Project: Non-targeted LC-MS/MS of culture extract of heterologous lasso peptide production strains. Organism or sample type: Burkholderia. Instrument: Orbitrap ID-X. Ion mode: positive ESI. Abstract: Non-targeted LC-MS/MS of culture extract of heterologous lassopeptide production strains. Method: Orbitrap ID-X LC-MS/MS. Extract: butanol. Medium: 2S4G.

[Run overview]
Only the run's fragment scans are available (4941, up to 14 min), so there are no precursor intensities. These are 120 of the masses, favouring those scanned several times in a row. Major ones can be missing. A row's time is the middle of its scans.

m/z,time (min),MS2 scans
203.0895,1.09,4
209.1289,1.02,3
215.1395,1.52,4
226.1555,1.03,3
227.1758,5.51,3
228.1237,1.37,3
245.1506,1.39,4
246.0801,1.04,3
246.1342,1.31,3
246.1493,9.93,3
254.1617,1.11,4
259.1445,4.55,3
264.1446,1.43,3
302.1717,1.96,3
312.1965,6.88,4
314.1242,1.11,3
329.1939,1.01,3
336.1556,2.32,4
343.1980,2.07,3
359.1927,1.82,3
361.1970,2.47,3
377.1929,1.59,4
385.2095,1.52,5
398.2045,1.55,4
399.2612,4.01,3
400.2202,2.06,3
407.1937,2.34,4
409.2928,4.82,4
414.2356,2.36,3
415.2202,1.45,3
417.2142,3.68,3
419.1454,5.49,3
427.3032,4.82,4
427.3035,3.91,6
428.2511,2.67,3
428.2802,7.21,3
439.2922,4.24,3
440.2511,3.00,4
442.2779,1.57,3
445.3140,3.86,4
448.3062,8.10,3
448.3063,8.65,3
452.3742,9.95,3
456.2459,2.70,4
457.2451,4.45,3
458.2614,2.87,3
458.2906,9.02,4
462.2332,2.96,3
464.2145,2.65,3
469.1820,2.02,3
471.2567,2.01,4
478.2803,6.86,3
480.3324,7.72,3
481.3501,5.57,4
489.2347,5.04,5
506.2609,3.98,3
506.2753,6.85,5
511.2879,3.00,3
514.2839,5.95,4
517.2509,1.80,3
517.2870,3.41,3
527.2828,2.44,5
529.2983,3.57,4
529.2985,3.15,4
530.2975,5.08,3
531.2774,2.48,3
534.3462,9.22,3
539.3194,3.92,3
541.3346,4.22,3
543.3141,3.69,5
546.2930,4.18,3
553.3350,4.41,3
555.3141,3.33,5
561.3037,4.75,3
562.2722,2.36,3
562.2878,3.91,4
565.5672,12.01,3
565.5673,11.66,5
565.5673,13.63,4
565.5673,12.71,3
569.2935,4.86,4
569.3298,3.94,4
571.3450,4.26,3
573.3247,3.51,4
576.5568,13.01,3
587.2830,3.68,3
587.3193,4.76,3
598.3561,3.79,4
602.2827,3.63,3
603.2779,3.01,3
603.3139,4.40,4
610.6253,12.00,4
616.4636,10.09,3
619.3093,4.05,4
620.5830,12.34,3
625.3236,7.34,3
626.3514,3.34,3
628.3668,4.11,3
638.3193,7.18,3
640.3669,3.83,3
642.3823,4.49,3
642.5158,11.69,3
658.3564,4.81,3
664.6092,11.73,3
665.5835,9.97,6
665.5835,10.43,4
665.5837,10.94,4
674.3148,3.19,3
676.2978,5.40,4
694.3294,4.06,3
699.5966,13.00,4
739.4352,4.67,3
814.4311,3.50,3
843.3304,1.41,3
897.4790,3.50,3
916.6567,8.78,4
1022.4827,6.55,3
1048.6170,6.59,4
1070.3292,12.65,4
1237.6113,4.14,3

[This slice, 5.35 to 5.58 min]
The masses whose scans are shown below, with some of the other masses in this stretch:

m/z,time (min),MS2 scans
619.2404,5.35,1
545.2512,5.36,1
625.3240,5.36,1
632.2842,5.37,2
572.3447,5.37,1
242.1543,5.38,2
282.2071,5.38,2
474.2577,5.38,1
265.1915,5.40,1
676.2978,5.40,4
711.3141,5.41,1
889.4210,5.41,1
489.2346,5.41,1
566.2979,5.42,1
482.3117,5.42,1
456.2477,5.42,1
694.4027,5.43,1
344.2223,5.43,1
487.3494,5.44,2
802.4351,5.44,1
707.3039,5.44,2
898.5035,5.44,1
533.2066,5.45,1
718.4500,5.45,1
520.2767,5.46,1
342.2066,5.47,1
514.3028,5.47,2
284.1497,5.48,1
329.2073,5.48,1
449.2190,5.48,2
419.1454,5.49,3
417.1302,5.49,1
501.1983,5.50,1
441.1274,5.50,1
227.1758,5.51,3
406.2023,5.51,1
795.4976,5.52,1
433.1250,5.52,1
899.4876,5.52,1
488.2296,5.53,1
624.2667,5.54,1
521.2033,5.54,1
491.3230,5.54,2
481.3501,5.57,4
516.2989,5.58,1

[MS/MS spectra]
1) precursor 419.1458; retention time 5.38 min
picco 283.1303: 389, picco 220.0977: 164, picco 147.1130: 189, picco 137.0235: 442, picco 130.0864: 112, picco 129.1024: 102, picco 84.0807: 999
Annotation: Tentatively Azotochelin, O=C(NCCCCC(NC(=O)c1cccc(O)c1O)C(=O)O)c1cccc(O)c1O (C20H22N2O8, [M+H]+). Confidence 0.68.
Annotated peaks: 84.0807: C5H10N+ | 129.1024: C6H13N2O+ | 130.0864: C6H12NO2+ | 137.0235: C7H5O3+ | 147.1130: C6H15N2O2+ | 220.0977: C12H14NO3+ (loss of C8H9NO5)
Possible structures for C20H22N2O8 [M+H]+ (probability): Azotochelin, O=C(NCCCCC(NC(=O)c1cccc(O)c1O)C(=O)O)c1cccc(O)c1O: 68% | something else: 32%

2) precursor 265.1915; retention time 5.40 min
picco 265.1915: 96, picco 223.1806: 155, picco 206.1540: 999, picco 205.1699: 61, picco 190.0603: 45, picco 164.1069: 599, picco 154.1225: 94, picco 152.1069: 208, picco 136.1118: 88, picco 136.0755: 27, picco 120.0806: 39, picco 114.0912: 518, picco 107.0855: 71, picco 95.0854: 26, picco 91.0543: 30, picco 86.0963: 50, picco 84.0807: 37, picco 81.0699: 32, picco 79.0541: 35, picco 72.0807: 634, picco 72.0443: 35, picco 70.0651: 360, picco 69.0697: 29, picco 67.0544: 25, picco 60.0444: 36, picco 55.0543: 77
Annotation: Ion formula C15H25N2O2+; adduct and structure open. Confidence 0.99.
Annotated peaks: 55.0543: C4H7+ | 70.0651: C4H8N+ (loss of C11H17NO2) | 72.0807: C4H10N+ (loss of C11H15NO2) | 86.0963: C5H12N+ (loss of C10H13NO2) | 107.0855: C8H11+ (loss of C7H14N2O2) | 114.0912: C6H12NO+ (loss of C9H13NO) | 136.1118: C9H14N+ (loss of C6H11NO2) | 152.1069: C9H14NO+ (loss of C6H11NO) | 154.1225: C9H16NO+ (loss of C6H9NO) | 164.1069: C10H14NO+ (loss of C5H11NO) | 205.1699: C13H21N2+ (loss of C2H4O2) | 206.1540: C13H20NO+ (loss of C2H5NO) | 223.1806: C13H23N2O+ (loss of C2H2O) | 265.1915: C15H25N2O2+ (precursor)

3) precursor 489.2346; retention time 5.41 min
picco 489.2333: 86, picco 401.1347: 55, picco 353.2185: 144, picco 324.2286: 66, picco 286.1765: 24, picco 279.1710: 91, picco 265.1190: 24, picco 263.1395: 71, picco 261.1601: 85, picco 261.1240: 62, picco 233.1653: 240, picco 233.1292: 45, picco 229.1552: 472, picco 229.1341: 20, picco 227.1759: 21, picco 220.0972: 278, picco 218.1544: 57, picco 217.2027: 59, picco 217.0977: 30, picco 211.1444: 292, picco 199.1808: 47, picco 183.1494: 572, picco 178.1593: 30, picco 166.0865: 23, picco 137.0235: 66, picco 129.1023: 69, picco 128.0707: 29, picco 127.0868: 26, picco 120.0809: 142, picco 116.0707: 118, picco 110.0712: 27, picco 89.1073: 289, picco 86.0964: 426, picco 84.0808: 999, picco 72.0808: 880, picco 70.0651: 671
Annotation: Tentatively Cepaciachelin, NCCCCNC(=O)C(CCCCNC(=O)c1cccc(O)c1O)NC(=O)c1cccc(O)c1O (C24H32N4O7, [M+H]+). Confidence 0.66. Likely class: Benzene and substituted derivatives. A better scan would help confirm this.
Annotated peaks: 70.0651: C4H8N+ | 72.0808: C4H10N+ | 84.0808: C5H10N+ | 86.0964: C5H12N+ | 89.1073: C4H13N2+ | 116.0707: C5H10NO2+ | 120.0809: C8H10N+ | 129.1023: C6H13N2O+ | 137.0235: C7H5O3+ | 183.1494: C10H19N2O+ | 199.1808: C11H23N2O+ | 211.1444: C11H19N2O2+ | 217.2027: C10H25N4O+ | 218.1544: C14H20NO+ | 220.0972: C12H14NO3+ | 229.1552: C11H21N2O3+ | 233.1292: C13H17N2O2+ | 233.1653: C14H21N2O+ | 261.1240: C14H17N2O3+ | 261.1601: C15H21N2O2+ | 263.1395: C14H19N2O3+ | 279.1710: C15H23N2O3+ | 353.2185: C17H29N4O4+ (loss of C7H4O3) | 401.1347: C20H21N2O7+ (loss of C4H12N2) | 489.2333: C24H33N4O7+ (precursor)
Possible structures for C24H32N4O7 [M+H]+ (probability): Cepaciachelin, NCCCCNC(=O)C(CCCCNC(=O)c1cccc(O)c1O)NC(=O)c1cccc(O)c1O: 66% | something else: 34%

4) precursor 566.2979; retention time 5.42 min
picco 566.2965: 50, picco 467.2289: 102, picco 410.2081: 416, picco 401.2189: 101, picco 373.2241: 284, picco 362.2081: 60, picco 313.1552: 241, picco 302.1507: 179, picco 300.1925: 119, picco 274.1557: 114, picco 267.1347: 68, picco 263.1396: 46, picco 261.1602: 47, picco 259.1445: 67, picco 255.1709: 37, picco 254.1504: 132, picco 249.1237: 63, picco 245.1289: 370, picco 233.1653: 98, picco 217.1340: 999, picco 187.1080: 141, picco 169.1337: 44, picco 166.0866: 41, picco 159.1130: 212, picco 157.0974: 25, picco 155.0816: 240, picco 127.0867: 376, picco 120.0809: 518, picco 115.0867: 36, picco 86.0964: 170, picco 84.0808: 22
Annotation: Likely formula C30H39N5O6 ([M+H]+, ion C30H40N5O6+). Confidence 0.99.
Annotated peaks: 86.0964: C5H12N+ | 120.0809: C8H10N+ | 127.0867: C6H11N2O+ | 155.0816: C7H11N2O2+ | 159.1130: C7H15N2O2+ | 166.0866: C9H12NO2+ | 169.1337: C9H17N2O+ | 187.1080: C8H15N2O3+ | 217.1340: C13H17N2O+ | 233.1653: C14H21N2O+ | 245.1289: C14H17N2O2+ | 249.1237: C13H17N2O3+ | 254.1504: C12H20N3O3+ | 259.1445: C15H19N2O2+ | 261.1602: C15H21N2O2+ | 263.1396: C14H19N2O3+ | 267.1347: C13H19N2O4+ | 274.1557: C15H20N3O2+ | 300.1925: C14H26N3O4+ | 302.1507: C16H20N3O3+ | 313.1552: C18H21N2O3+ | 362.2081: C19H28N3O4+ | 373.2241: C20H29N4O3+ (loss of C10H11NO3) | 401.2189: C21H29N4O4+ (loss of C9H11NO2) | 410.2081: C23H28N3O4+ (loss of C7H12N2O2) | 467.2289: C25H31N4O5+ (loss of C5H9NO) | 566.2965: C30H40N5O6+ (precursor)
Possible structures for C30H39N5O6 [M+H]+ (probability): CC(C)C(N)C(=O)NCC(=O)N1CCCC1C(=O)NC(Cc1ccccc1)C(=O)NC(Cc1ccccc1)C(=O)O (in silico): 12% | something else: 88%

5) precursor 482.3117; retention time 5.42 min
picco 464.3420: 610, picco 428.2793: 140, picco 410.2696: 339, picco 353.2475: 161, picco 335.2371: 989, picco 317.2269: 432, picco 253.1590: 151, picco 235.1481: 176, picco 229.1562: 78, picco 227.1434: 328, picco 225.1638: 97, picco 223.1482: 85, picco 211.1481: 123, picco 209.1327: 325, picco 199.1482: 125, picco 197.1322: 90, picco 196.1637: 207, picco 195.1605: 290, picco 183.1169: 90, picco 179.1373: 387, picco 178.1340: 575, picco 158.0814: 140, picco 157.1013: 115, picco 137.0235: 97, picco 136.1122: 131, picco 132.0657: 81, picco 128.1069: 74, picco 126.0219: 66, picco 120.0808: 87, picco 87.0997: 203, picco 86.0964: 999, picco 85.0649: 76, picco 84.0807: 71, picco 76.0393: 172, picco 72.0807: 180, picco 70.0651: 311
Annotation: Likely formula C26H43NO7 ([M+H]+, ion C26H44NO7+). Confidence 0.95. Likely class: Steroids and steroid derivatives.
Annotated peaks: 70.0651: C4H8N+ | 72.0807: C4H10N+ | 76.0393: C2H6NO2+ | 84.0807: C5H10N+ | 85.0649: C5H9O+ | 86.0964: C5H12N+ | 120.0808: C8H10N+ | 128.1069: C7H14NO+ | 132.0657: C5H10NO3+ | 136.1122: C9H14N+ | 137.0235: C7H5O3+ | 157.1013: C12H13+ | 158.0814: C7H12NO3+ | 183.1169: C14H15+ | 197.1322: C15H17+ | 199.1482: C15H19+ | 209.1327: C16H17+ | 211.1481: C16H19+ | 223.1482: C17H19+ | 225.1638: C17H21+ | 227.1434: C16H19O+ | 235.1481: C18H19+ | 253.1590: C18H21O+ | 317.2269: C24H29+ | 335.2371: C24H31O+ | 353.2475: C24H33O2+ | 410.2696: C26H36NO3+ | 428.2793: C26H38NO4+ (loss of 3 H2O)

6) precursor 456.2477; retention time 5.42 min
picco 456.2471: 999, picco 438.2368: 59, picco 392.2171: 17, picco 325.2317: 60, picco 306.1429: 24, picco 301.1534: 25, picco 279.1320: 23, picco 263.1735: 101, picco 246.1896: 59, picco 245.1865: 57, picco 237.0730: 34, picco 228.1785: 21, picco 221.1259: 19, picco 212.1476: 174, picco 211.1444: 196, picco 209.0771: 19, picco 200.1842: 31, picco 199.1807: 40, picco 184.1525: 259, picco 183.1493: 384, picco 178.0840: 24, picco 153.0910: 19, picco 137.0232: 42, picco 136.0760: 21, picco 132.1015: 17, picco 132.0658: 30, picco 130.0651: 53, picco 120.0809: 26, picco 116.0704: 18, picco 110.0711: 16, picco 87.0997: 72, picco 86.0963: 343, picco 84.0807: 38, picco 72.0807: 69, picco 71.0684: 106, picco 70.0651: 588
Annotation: Losses from the precursor: H2O to 438.2368. Low-mass fragments fit 132.0658 C5H10NO3+, 130.0651 C9H8N+, 86.0963 C5H12N+, 84.0807 C5H10N+, 72.0807 C4H10N+, 70.0651 C4H8N+. Often a marker: 86.0963 (leucine or isoleucine immonium), 70.0651 (proline immonium); isomers are possible.

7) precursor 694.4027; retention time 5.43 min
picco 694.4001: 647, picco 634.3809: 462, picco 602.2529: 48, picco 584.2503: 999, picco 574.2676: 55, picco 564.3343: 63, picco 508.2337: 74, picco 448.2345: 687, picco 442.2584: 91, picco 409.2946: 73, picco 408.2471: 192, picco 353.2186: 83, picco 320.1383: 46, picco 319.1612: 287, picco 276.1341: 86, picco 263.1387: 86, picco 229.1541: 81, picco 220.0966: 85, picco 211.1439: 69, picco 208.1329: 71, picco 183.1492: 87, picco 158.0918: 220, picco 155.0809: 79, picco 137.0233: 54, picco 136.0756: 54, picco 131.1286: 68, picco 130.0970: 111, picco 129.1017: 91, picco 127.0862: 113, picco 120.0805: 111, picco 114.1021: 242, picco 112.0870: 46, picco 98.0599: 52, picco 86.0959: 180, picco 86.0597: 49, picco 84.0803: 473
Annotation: Losses from the precursor: C2H4O2 to 634.3809. Low-mass fragments fit 136.0756 C8H10NO+, 130.0970 C5H12N3O+, 120.0805 C8H10N+, 114.1021 C5H12N3+, 98.0599 C5H8NO+, 86.0959 C5H12N+, 84.0803 C5H10N+. Often a marker: 86.0959 (leucine or isoleucine immonium), 84.0803 (lysine or pipecolate immonium); isomers are possible.

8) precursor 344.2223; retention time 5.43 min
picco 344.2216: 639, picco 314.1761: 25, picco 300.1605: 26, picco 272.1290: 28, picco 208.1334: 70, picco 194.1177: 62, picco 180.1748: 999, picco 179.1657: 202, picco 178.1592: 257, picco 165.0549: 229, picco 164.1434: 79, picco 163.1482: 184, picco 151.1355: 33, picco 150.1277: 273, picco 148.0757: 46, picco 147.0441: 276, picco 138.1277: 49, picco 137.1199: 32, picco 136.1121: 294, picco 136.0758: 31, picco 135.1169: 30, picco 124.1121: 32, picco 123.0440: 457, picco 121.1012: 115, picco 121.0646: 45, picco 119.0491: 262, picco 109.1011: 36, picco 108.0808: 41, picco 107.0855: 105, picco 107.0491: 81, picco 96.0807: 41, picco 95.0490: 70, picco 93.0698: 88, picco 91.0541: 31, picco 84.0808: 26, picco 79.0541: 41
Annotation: Likely formula C21H29NO3 ([M+H]+, ion C21H30NO3+). Confidence 0.82. Likely class: Carboxylic acids and derivatives.
Annotated peaks: 79.0541: C6H7+ | 93.0698: C7H9+ | 95.0490: C6H7O+ | 96.0807: C6H10N+ | 107.0491: C7H7O+ | 107.0855: C8H11+ | 108.0808: C7H10N+ | 119.0491: C8H7O+ | 121.0646: C8H9O+ | 121.1012: C9H13+ | 123.0440: C7H7O2+ | 136.1121: C9H14N+ | 138.1277: C9H16N+ | 147.0441: C9H7O2+ (loss of C12H23NO) | 148.0757: C9H10NO+ (loss of C12H20O2) | 150.1277: C10H16N+ (loss of C11H14O3) | 163.1482: C12H19+ (loss of C9H11NO3) | 164.1434: C11H18N+ (loss of C10H12O3) | 165.0549: C9H9O3+ (loss of C12H21N) | 178.1592: C12H20N+ (loss of C9H10O3) | 180.1748: C12H22N+ (loss of C9H8O3) | 194.1177: C11H16NO2+ (loss of C10H14O) | 208.1334: C12H18NO2+ (loss of C9H12O) | 344.2216: C21H30NO3+ (precursor)

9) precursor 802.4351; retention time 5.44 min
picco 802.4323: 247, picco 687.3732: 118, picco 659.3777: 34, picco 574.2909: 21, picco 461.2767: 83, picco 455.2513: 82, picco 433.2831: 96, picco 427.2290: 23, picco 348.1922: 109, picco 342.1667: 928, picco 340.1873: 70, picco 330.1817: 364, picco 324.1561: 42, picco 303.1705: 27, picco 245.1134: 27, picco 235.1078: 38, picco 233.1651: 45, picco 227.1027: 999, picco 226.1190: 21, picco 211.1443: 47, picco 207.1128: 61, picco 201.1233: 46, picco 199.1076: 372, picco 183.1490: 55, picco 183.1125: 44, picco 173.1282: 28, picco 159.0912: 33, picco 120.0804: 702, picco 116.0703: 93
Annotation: Low-mass fragments fit 120.0804 C8H10N+, 116.0703 C5H10NO2+. Often a marker: 120.0804 (phenylalanine immonium); isomers are possible.

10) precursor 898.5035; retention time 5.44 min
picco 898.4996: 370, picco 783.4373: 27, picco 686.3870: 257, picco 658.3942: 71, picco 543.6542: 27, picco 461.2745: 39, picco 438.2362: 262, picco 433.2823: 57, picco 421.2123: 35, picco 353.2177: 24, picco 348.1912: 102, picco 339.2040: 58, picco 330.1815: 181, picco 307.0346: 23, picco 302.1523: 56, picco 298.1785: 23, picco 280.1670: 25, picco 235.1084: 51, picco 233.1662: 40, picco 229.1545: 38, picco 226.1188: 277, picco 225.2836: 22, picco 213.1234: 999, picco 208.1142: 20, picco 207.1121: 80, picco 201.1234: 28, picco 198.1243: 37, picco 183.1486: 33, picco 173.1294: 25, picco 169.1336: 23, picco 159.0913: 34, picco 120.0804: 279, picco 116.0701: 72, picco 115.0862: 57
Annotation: Low-mass fragments fit 120.0804 C8H10N+, 116.0701 C5H10NO2+, 115.0862 C5H11N2O+. Often a marker: 120.0804 (phenylalanine immonium); isomers are possible.

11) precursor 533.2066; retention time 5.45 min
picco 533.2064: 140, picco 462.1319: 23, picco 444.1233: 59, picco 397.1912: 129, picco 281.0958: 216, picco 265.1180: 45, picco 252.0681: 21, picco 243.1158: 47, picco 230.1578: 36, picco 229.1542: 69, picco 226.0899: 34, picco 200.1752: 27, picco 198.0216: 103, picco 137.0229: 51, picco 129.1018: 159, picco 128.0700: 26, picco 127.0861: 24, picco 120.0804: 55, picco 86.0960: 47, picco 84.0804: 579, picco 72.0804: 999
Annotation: Likely formula C25H32N4O7S ([M+H]+, ion C25H33N4O7S+). Confidence 0.78.
Annotated peaks: 72.0804: C4H10N+ | 84.0804: C5H10N+ | 86.0960: C5H12N+ | 120.0804: C8H10N+ | 129.1018: C6H13N2O+ | 137.0229: C7H5O3+ | 198.0216: C8H8NO3S+ | 229.1542: C11H21N2O3+ | 243.1158: C11H19N2O2S+ | 265.1180: C13H17N2O4+ | 397.1912: C18H29N4O4S+ (loss of C7H4O3) | 444.1233: C21H22N3O6S+ (loss of C4H11NO) | 533.2064: C25H33N4O7S+ (precursor)

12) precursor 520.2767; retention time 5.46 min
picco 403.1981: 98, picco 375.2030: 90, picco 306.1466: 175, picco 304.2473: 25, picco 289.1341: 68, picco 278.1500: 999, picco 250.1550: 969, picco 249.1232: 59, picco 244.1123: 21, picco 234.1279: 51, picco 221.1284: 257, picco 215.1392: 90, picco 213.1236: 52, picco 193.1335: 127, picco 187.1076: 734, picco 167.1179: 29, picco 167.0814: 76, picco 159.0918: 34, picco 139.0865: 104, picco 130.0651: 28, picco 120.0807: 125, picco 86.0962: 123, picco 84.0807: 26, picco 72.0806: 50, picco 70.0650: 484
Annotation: Best ion formula, uncertain: C25H38N5O7+. Confidence 0.68.
Annotated peaks: 70.0650: C4H8N+ | 72.0806: C4H10N+ | 86.0962: C5H12N+ | 120.0807: C8H10N+ | 139.0865: C7H11N2O+ | 167.0814: C8H11N2O2+ | 187.1076: C8H15N2O3+ | 193.1335: C11H17N2O+ | 213.1236: C10H17N2O3+ | 215.1392: C10H19N2O3+ | 221.1284: C12H17N2O2+ | 234.1279: C17H16N+ | 249.1232: C13H17N2O3+ | 250.1550: C13H20N3O2+ | 278.1500: C14H20N3O3+ | 306.1466: C17H22O5+• | 375.2030: C19H27N4O4+ (loss of C6H11NO3) | 403.1981: C20H27N4O5+ (loss of C5H11NO2)

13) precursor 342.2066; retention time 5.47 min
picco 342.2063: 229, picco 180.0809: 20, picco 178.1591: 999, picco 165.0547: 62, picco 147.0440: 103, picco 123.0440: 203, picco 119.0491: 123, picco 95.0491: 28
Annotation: Ion formula C21H28NO3+; adduct and structure open. Confidence 0.98. Likely class: Phenylpropanoic acids.
Annotated peaks: 119.0491: C8H7O+ | 123.0440: C7H7O2+ | 147.0440: C9H7O2+ (loss of C12H21NO) | 165.0547: C9H9O3+ (loss of C12H19N) | 178.1591: C12H20N+ (loss of C9H8O3) | 342.2063: C21H28NO3+ (precursor)

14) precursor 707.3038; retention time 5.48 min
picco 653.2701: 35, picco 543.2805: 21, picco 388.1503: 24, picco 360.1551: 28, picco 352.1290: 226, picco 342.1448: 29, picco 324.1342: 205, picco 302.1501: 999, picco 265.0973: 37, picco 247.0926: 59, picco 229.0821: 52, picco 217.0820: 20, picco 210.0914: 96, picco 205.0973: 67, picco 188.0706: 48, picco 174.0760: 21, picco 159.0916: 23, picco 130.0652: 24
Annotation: Not annotated.

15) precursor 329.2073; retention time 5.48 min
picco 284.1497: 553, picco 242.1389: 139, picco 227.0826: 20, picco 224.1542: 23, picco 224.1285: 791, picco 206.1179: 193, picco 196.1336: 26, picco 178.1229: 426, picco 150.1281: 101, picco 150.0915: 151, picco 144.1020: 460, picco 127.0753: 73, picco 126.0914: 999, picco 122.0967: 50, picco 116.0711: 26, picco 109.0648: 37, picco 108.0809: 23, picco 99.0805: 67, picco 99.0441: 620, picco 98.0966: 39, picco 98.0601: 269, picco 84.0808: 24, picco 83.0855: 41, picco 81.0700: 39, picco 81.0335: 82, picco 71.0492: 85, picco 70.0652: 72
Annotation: Best ion formula, uncertain: C16H29N2O5+. Confidence 0.51.
Annotated peaks: 70.0652: C4H8N+ | 71.0492: C4H7O+ | 81.0335: C5H5O+ | 83.0855: C6H11+ | 98.0601: C5H8NO+ | 99.0441: C5H7O2+ | 99.0805: C6H11O+ | 122.0967: C8H12N+ | 126.0914: C7H12NO+ | 127.0753: C7H11O2+ | 144.1020: C7H14NO2+ (loss of C9H15NO3) | 150.0915: C9H12NO+ (loss of C7H17NO4) | 150.1281: C10H16N+ (loss of C6H13NO5) | 178.1229: C11H16NO+ (loss of C5H13NO4) | 224.1285: C12H18NO3+ (loss of C4H11NO2) | 242.1389: C12H20NO4+ (loss of C4H9NO) | 284.1497: C14H22NO5+ (loss of C2H7N)

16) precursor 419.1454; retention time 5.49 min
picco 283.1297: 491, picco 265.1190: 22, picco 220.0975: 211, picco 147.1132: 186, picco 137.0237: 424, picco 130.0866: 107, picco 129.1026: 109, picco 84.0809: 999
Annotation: Tentatively Azotochelin, O=C(NCCCCC(NC(=O)c1cccc(O)c1O)C(=O)O)c1cccc(O)c1O (C20H22N2O8, [M+H]+). Confidence 0.68.
Annotated peaks: 84.0809: C5H10N+ | 129.1026: C6H13N2O+ | 130.0866: C6H12NO2+ | 137.0237: C7H5O3+ | 147.1132: C6H15N2O2+ | 220.0975: C12H14NO3+ (loss of C8H9NO5) | 283.1297: C13H19N2O5+ (loss of C7H4O3)
Possible structures for C20H22N2O8 [M+H]+ (probability): Azotochelin, O=C(NCCCCC(NC(=O)c1cccc(O)c1O)C(=O)O)c1cccc(O)c1O: 68% | something else: 32%

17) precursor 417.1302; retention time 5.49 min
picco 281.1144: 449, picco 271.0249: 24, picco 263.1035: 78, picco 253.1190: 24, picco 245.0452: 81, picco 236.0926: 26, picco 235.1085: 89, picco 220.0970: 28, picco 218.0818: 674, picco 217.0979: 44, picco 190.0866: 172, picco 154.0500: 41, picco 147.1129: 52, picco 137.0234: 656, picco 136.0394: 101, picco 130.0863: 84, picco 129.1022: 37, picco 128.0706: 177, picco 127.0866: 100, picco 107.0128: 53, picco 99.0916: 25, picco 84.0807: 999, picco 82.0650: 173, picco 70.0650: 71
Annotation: Candidate ion formulas, none certain: C20H21N2O8+, score 0.51. If right, neutral C20H20N2O8, [M+H]+. Assuming C20H21N2O8+: assigned product ions: 281.1144 C13H17N2O5+, 263.1035 C13H15N2O4+, 245.0452 C13H9O5+, 235.1085 C12H15N2O3+, 218.0818 C12H12NO3+, 217.0979 C12H13N2O2+, 190.0866 C11H12NO2+, 154.0500 C7H8NO3+, 137.0234 C7H5O3+, 136.0394 C7H6NO2+, 130.0863 C6H12NO2+, 128.0706 C6H10NO2+, 127.0866 C6H11N2O+, 84.0807 C5H10N+, 82.0650 C5H8N+, 70.0650 C4H8N+.

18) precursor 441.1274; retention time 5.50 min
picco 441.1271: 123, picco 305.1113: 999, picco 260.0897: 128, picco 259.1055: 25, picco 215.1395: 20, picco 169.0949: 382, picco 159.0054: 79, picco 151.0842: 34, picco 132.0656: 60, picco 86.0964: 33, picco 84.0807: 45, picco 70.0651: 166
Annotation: Comes out with scan 1, and the two masses fit one molecule, C20H22N2O8, as [M+H]+ there and [M+Na]+ here. Tentatively Azotochelin, O=C(NCCCCC(NC(=O)c1cccc(O)c1O)C(=O)O)c1cccc(O)c1O (C20H22N2O8, [M+Na]+). Confidence 0.50.
Annotated peaks: 70.0651: C4H8N+ | 84.0807: C5H10N+ | 132.0656: C5H10NO3+ | 159.0054: C7H4NaO3+ | 169.0949: C6H14N2NaO2+ | 260.0897: C12H15NNaO4+ (loss of C8H7NO4) | 305.1113: C13H18N2NaO5+ (loss of C7H4O3) | 441.1271: C20H22N2NaO8+ (precursor)
Possible structures for C20H22N2O8 [M+Na]+ (probability): Azotochelin, O=C(NCCCCC(NC(=O)c1cccc(O)c1O)C(=O)O)c1cccc(O)c1O: 50% | something else: 50%

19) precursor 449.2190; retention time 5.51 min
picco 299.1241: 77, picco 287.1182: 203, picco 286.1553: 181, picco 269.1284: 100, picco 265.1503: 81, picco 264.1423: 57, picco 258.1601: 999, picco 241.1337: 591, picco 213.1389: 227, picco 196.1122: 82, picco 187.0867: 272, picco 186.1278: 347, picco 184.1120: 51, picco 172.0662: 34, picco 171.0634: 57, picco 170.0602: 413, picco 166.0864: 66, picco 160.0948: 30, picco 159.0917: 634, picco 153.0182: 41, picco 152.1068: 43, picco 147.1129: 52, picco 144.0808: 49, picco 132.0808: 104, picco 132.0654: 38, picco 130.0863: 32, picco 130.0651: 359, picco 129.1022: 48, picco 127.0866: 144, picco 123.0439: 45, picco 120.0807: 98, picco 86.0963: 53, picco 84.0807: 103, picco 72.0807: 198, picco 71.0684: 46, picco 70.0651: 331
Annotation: Best ion formula, uncertain: C25H29N4O4+. Confidence 0.78.
Annotated peaks: 70.0651: C4H8N+ | 72.0807: C4H10N+ | 84.0807: C5H10N+ | 86.0963: C5H12N+ | 120.0807: C8H10N+ | 123.0439: C7H7O2+ | 127.0866: C6H11N2O+ | 129.1022: C6H13N2O+ | 130.0651: C9H8N+ | 132.0808: C9H10N+ | 144.0808: C10H10N+ | 147.1129: C6H15N2O2+ | 152.1068: C9H14NO+ | 153.0182: C7H5O4+ | 159.0917: C10H11N2+ | 166.0864: C9H12NO2+ | 170.0602: C11H8NO+ | 184.1120: C13H14N+ | 186.1278: C13H16N+ | 187.0867: C11H11N2O+ | 196.1122: C14H14N+ | 213.1389: C14H17N2+ | 241.1337: C15H17N2O+ | 258.1601: C15H20N3O+ (loss of C10H9NO3) | 269.1284: C16H17N2O2+ (loss of C9H12N2O2) | 286.1553: C16H20N3O2+ (loss of C9H9NO2) | 287.1182: C19H15N2O+ (loss of C6H14N2O3)

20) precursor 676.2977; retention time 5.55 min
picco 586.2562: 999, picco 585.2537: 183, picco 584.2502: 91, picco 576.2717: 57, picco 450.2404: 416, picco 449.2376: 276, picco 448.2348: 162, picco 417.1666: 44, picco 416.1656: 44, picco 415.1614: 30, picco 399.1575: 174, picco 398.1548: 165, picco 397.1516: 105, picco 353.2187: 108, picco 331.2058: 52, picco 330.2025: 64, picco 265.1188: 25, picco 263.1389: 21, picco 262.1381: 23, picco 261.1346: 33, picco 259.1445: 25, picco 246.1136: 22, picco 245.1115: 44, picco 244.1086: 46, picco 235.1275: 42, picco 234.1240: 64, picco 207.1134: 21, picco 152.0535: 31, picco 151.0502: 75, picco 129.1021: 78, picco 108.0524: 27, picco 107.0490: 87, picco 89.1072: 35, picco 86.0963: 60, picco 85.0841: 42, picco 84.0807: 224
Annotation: Low-mass fragments fit 129.1021 C6H13N2O+, 107.0490 C7H7O+, 86.0963 C5H12N+, 84.0807 C5H10N+. Often a marker: 84.0807 (lysine or pipecolate immonium); isomers are possible.

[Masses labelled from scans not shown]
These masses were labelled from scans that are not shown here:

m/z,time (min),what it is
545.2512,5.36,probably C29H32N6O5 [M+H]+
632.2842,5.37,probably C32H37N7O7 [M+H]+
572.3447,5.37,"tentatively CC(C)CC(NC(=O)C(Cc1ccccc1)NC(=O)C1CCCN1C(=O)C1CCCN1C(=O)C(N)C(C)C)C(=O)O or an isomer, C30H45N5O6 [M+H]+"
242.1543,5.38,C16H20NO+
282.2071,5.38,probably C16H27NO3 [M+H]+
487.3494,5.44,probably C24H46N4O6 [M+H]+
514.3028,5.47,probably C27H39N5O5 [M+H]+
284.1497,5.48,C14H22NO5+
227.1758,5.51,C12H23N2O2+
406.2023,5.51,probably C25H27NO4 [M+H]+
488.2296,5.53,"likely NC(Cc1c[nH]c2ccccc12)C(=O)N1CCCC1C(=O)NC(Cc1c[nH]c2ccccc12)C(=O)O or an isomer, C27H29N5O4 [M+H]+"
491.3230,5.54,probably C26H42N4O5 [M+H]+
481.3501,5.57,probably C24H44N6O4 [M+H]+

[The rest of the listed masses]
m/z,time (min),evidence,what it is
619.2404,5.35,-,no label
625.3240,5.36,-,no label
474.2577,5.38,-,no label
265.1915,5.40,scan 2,C15H25N2O2+
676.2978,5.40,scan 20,no label
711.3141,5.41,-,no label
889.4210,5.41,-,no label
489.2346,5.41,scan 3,"tentatively Cepaciachelin, C24H32N4O7 [M+H]+"
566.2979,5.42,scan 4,probably C30H39N5O6 [M+H]+
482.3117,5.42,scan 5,probably C26H43NO7 [M+H]+
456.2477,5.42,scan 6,no label
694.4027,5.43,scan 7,no label
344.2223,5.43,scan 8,probably C21H29NO3 [M+H]+
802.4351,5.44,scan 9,no label
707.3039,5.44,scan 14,no label
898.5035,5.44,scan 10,no label
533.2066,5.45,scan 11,probably C25H32N4O7S [M+H]+
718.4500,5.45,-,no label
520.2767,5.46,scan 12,tentatively C25H38N5O7+
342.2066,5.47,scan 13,C21H28NO3+
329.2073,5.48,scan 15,tentatively C16H29N2O5+
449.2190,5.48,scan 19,tentatively C25H29N4O4+
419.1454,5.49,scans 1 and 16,"tentatively Azotochelin, C20H22N2O8 [M+H]+"
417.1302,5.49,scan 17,no label
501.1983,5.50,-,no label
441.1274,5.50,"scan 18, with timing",probably [M+Na]+ of the molecule that gives 419.1454 (tentatively Azotochelin)
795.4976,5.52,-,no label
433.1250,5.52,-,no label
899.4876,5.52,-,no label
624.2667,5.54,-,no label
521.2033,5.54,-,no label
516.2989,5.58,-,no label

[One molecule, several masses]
- At 5.49 min, 2 masses probably come from one molecule, tentatively Azotochelin (C20H22N2O8): 419.1454 [M+H]+ and 441.1274 [M+Na]+.